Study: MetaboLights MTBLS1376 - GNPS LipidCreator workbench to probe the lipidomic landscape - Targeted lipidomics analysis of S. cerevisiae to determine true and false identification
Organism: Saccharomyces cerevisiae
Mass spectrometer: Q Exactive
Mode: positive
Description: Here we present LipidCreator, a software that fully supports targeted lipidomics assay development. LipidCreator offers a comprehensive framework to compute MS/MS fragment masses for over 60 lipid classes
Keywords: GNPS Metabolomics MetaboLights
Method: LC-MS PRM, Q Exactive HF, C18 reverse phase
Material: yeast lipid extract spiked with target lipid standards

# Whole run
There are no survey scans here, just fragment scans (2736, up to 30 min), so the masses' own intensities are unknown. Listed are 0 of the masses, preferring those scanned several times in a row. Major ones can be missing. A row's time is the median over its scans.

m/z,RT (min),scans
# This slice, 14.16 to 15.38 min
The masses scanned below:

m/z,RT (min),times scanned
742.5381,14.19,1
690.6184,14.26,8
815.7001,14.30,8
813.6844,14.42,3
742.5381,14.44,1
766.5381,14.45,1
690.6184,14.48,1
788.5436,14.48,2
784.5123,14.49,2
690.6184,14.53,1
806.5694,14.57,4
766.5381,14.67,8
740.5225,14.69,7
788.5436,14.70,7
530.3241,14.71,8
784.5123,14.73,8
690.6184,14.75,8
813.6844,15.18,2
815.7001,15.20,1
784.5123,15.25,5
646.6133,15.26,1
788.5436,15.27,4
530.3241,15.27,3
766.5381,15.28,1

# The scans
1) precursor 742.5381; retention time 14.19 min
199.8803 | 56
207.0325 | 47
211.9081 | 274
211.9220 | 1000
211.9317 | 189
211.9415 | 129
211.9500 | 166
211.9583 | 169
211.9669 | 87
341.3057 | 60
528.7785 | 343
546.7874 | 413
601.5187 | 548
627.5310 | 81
PE 36:3, C41H76NO8P, [M+H]+; phosphatidylethanolamine by its class-specific fragments.
Peak assignments:
- 341.3057 C21H41O3+
- 601.5187 C39H69O4+ (loss of C2H8NO4P)

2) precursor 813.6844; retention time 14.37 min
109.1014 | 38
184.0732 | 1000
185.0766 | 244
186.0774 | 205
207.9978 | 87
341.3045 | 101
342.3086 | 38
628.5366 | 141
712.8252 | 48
Level 3: SM 42:2;O2 | C47H93N2O6P | [M+H]+.
Peak assignments:
- 184.0732 C5H15NO4P+
- 341.3045 C21H41O3+

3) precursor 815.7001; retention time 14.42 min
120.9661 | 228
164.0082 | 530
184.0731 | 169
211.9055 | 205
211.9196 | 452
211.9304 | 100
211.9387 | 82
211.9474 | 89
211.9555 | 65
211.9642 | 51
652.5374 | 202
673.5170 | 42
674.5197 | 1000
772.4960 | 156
Tentative composition C47H96N2O6P+. Much of the strong signal is not assigned to this ion.

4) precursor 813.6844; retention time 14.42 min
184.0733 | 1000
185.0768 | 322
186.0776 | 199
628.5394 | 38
sphingomyelin; SM 42:2;O2; C47H93N2O6P; [M+H]+. Sum composition; the individual chains are not resolved.
Peak assignments:
- 184.0733 C5H15NO4P+

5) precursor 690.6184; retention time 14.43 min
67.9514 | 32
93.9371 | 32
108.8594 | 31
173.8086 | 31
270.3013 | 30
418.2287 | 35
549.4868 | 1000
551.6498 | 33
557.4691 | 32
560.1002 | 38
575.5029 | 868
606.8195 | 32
Reads as inorganic or metal-containing ion. This scan alone may not settle the call.

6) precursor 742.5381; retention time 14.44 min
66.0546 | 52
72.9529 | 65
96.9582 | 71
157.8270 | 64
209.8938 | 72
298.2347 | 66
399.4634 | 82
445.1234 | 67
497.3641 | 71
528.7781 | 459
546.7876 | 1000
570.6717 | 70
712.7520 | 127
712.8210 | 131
Tentative composition C41H77NO8P+. This scan alone may not settle the call. Much of the strong signal is not assigned to this ion.

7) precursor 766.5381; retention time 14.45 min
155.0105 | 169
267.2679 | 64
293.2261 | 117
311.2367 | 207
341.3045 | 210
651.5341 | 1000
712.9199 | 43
Tentative composition C43H77NO8P+.
Peak assignments:
- 155.0105 C3H8O5P+
- 267.2679 C18H35O+
- 293.2261 C22H29+
- 311.2367 C22H31O+
- 341.3045 C21H41O3+
- 651.5341 C39H74NO4P+•

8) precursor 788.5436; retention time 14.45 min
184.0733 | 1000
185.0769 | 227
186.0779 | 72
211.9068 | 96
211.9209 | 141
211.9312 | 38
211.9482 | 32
C42H79NO10P+; most likely C42H78NO10P as [M+H]+. No structure assigned.
Peak assignments:
- 184.0733 C5H15NO4P+

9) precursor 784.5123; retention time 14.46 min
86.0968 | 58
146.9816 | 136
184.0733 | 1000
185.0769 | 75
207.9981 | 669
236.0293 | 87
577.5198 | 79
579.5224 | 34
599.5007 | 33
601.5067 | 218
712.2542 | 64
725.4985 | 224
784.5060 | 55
Tentatively the lipid PS 36:4 (C42H74NO10P, [M+H]+).
Peak assignments:
- 86.0968 C5H12N+
- 184.0733 C5H15NO4P+
- 577.5198 C37H69O4+
- 601.5067 C38H67NO4+•
- 725.4985 C40H72NO8P+•
- 784.5060 precursor

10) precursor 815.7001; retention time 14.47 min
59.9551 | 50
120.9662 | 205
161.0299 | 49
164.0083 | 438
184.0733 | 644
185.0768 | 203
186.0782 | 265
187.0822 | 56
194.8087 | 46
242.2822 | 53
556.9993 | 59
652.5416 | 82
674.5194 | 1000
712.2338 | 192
SM 42:1;O2, C47H95N2O6P, [M+H]+; sphingomyelin by its class-specific fragments. Sum composition; the individual chains are not resolved.
Peak assignments:
- 184.0733 C5H15NO4P+
- 186.0782 C11H10N2O+•

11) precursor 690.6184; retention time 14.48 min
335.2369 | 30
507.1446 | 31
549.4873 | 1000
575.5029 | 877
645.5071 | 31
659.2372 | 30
Reads as inorganic or metal-containing ion. This scan alone may not settle the call.

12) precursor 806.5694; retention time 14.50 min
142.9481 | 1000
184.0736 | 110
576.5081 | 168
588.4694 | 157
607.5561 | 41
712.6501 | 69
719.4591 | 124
Composition C46H81NO8P+; not identified further. Much of the strong signal is not assigned to this ion.

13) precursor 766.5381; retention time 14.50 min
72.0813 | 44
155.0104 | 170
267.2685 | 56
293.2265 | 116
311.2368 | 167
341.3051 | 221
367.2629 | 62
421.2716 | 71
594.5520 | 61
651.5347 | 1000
Tentative composition C43H77NO8P+. Likely class: Glycerophospholipids.
Peak assignments:
- 155.0104 C3H8O5P+
- 267.2685 C18H35O+
- 293.2265 C22H29+
- 311.2368 C22H31O+
- 341.3051 C21H41O3+
- 367.2629 C25H35O2+
- 421.2716 C21H42O6P+
- 651.5347 C39H74NO4P+•

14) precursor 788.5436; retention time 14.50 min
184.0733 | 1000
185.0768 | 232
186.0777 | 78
Likely the lipid PS 36:2 (C42H78NO10P, [M+H]+).
Peak assignments:
- 184.0733 C5H15NO4P+

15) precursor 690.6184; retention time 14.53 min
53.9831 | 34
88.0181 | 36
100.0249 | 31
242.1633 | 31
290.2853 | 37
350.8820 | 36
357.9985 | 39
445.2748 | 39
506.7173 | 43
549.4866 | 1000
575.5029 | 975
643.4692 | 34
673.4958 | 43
Reads as inorganic or metal-containing ion. This scan alone may not settle the call.

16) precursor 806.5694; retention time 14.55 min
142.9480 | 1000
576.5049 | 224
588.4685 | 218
Composition C46H81NO8P+; not identified further. Much of the strong signal is not assigned to this ion.

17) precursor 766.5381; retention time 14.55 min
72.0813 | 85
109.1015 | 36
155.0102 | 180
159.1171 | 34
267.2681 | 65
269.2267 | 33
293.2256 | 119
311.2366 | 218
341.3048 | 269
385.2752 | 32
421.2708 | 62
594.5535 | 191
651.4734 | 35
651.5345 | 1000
Tentative composition C43H77NO8P+.
Peak assignments:
- 155.0102 C3H8O5P+
- 267.2681 C18H35O+
- 311.2366 C22H31O+
- 341.3048 C21H41O3+
- 421.2708 C21H42O6P+
- 651.5345 C39H74NO4P+•

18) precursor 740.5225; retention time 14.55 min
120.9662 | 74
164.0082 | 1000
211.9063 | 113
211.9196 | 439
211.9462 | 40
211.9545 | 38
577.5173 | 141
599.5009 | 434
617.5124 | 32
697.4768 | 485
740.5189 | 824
C39H76NNaO8P+; most likely C39H76NO8P as [M+Na]+. No structure assigned. This scan alone may not settle the call.
Peak assignments:
- 164.0082 C2H8NNaO4P+
- 577.5173 C35H70NaO4+ (loss of C4H6NO4P)
- 599.5009 C37H68NaO4+ (loss of C2H8NO4P)
- 697.4768 C37H71NaO8P+ (loss of C2H5N)
- 740.5189 precursor

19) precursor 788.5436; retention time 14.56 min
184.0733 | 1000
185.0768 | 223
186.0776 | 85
Likely the lipid PS 36:2 (C42H78NO10P, [M+H]+).
Peak assignments:
- 184.0733 C5H15NO4P+

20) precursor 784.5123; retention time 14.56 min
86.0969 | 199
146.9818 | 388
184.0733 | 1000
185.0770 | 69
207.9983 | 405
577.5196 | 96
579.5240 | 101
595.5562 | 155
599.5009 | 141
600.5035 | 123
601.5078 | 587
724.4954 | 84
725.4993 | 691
Tentatively the lipid PS 36:4 (C42H74NO10P, [M+H]+).
Peak assignments:
- 86.0969 C5H12N+
- 184.0733 C5H15NO4P+
- 577.5196 C37H69O4+
- 601.5078 C38H67NO4+•
- 725.4993 C40H72NO8P+•

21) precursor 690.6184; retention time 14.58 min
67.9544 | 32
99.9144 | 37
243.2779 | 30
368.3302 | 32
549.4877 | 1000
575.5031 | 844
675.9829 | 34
Reads as inorganic or metal-containing ion. This scan alone may not settle the call.

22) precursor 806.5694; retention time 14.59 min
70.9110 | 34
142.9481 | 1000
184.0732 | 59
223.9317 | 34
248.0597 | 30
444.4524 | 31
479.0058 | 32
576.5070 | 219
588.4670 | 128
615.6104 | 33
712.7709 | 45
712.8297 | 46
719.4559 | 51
Composition C46H81NO8P+; not identified further. Much of the strong signal is not assigned to this ion.

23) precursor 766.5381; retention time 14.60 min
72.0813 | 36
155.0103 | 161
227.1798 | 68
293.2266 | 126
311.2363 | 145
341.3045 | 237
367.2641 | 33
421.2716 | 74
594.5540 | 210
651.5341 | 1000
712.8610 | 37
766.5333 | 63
Tentative composition C43H77NO8P+.
Peak assignments:
- 155.0103 C3H8O5P+
- 227.1798 C17H23+
- 293.2266 C22H29+
- 311.2363 C22H31O+
- 341.3045 C21H41O3+
- 421.2716 C21H42O6P+
- 651.5341 C39H74NO4P+•
- 766.5333 precursor

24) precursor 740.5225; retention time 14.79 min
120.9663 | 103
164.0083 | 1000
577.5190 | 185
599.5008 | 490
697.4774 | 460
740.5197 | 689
C39H76NNaO8P+; most likely C39H76NO8P as [M+Na]+. No structure assigned.
Peak assignments:
- 164.0083 C2H8NNaO4P+
- 577.5190 C37H69O4+ (loss of C2H7NNaO4P)
- 599.5008 C37H68NaO4+ (loss of C2H8NO4P)
- 697.4774 C37H71NaO8P+ (loss of C2H5N)
- 740.5197 precursor

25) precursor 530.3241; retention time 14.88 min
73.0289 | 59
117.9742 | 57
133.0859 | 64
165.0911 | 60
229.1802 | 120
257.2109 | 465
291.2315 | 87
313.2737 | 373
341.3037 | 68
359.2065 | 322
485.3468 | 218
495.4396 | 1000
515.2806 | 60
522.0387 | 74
Small ions: 165.0911 C10H13O2+, 133.0859 C6H13O3+, 73.0289 C3H5O2+.

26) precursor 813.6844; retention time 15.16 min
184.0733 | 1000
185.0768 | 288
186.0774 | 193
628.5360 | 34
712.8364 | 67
Level 3: SM 42:2;O2 | C47H93N2O6P | [M+H]+.
Peak assignments:
- 184.0733 C5H15NO4P+

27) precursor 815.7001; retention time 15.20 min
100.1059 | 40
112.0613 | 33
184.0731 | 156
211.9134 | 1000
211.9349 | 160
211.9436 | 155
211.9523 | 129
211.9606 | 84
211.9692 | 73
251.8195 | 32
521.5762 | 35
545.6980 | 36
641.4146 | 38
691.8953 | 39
Composition C47H96N2O6P+; not identified further. This scan alone may not settle the call. Much of the strong signal is not assigned to this ion.

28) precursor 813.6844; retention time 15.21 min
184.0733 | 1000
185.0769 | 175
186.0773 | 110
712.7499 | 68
SM 42:2;O2, C47H93N2O6P, [M+H]+; sphingomyelin by its class-specific fragments.
Peak assignments:
- 184.0733 C5H15NO4P+

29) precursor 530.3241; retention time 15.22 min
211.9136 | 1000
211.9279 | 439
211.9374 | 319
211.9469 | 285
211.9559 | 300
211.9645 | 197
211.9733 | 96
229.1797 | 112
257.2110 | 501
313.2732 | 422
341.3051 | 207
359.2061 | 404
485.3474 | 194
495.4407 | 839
No confident match or formula.

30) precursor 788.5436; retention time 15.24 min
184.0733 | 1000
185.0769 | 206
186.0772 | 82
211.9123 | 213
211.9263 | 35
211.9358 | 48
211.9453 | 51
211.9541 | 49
C42H79NO10P+; most likely C42H78NO10P as [M+H]+. No structure assigned.
Peak assignments:
- 184.0733 C5H15NO4P+

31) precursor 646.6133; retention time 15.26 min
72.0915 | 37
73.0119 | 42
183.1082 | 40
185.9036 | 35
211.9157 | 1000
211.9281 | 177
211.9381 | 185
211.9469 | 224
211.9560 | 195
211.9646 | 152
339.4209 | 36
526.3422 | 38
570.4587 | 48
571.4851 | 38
Reads as inorganic or metal-containing ion.

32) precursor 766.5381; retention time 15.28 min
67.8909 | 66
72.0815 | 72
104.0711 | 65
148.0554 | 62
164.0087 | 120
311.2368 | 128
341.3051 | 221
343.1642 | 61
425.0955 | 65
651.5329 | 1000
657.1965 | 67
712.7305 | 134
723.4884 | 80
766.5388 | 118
Composition C43H77NO8P+; not identified further.

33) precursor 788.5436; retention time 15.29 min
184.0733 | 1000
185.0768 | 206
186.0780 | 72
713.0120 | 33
Likely the lipid PS 36:2 (C42H78NO10P, [M+H]+).
Peak assignments:
- 184.0733 C5H15NO4P+

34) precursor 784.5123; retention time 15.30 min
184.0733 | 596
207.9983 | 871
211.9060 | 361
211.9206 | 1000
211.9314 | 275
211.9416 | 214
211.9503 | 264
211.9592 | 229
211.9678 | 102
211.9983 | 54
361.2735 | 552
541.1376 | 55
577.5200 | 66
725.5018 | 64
Tentative composition C42H75NO10P+.
Peak assignments:
- 184.0733 C5H15NO4P+
- 361.2735 C23H37O3+
- 577.5200 C37H69O4+

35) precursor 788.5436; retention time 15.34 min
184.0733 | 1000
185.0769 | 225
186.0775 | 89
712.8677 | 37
C42H79NO10P+; most likely C42H78NO10P as [M+H]+. No structure assigned. This scan alone may not settle the call.
Peak assignments:
- 184.0733 C5H15NO4P+

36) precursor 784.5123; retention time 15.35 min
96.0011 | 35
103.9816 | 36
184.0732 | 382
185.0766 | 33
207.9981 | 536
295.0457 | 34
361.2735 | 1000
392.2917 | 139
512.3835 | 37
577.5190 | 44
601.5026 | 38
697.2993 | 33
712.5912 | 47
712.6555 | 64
C42H75NO10P+; most likely C42H74NO10P as [M+H]+. No structure assigned.
Peak assignments:
- 184.0732 C5H15NO4P+
- 361.2735 C23H37O3+
- 392.2917 C20H43NO4P+
- 577.5190 C37H69O4+

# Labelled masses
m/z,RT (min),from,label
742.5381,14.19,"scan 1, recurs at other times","PE 36:3, C41H76NO8P [M+H]+ (perhaps background, or a peak's tail)"
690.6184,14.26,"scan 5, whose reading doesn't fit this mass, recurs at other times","not assigned (perhaps background, or a peak's tail)"
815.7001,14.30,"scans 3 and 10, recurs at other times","SM 42:1;O2, C47H95N2O6P [M+H]+ (perhaps background, or a peak's tail)"
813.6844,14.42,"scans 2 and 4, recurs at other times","SM 42:2;O2, C47H93N2O6P [M+H]+ (perhaps background, or a peak's tail)"
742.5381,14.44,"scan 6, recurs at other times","tentatively C41H77NO8P+ (the spectrum may be mixed) (perhaps background, or a peak's tail)"
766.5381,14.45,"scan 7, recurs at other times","tentatively C43H77NO8P+ (perhaps background, or a peak's tail)"
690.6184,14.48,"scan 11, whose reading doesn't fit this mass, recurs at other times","not assigned (perhaps background, or a peak's tail)"
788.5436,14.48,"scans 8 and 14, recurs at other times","likely PS 36:2, C42H78NO10P [M+H]+ (perhaps background, or a peak's tail)"
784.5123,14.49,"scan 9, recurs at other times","tentatively PS 36:4, C42H74NO10P [M+H]+ (perhaps background, or a peak's tail)"
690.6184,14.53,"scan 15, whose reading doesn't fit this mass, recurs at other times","not assigned (perhaps background, or a peak's tail)"
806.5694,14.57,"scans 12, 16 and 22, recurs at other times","probably C46H81NO8P+ (the spectrum may be mixed) (perhaps background, or a peak's tail)"
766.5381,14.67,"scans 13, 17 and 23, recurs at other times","tentatively C43H77NO8P+ (perhaps background, or a peak's tail)"
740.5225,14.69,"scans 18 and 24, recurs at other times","probably C39H76NO8P [M+Na]+ (perhaps background, or a peak's tail)"
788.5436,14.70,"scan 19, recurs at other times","likely PS 36:2, C42H78NO10P [M+H]+ (perhaps background, or a peak's tail)"
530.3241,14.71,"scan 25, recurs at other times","not assigned (perhaps background, or a peak's tail)"
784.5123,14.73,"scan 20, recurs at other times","tentatively PS 36:4, C42H74NO10P [M+H]+ (perhaps background, or a peak's tail)"
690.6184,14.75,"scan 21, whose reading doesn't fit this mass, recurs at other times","not assigned (perhaps background, or a peak's tail)"
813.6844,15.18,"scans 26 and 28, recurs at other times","SM 42:2;O2, C47H93N2O6P [M+H]+ (perhaps background, or a peak's tail)"
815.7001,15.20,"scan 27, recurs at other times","probably C47H96N2O6P+ (the spectrum may be mixed) (perhaps background, or a peak's tail)"
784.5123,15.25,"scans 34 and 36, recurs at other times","probably C42H74NO10P [M+H]+ (perhaps background, or a peak's tail)"
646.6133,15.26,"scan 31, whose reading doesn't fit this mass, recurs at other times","not assigned (perhaps background, or a peak's tail)"
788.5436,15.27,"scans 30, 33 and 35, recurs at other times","likely PS 36:2, C42H78NO10P [M+H]+ (perhaps background, or a peak's tail)"
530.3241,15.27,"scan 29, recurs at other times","not assigned (perhaps background, or a peak's tail)"
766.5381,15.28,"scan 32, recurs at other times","probably C43H77NO8P+ (perhaps background, or a peak's tail)"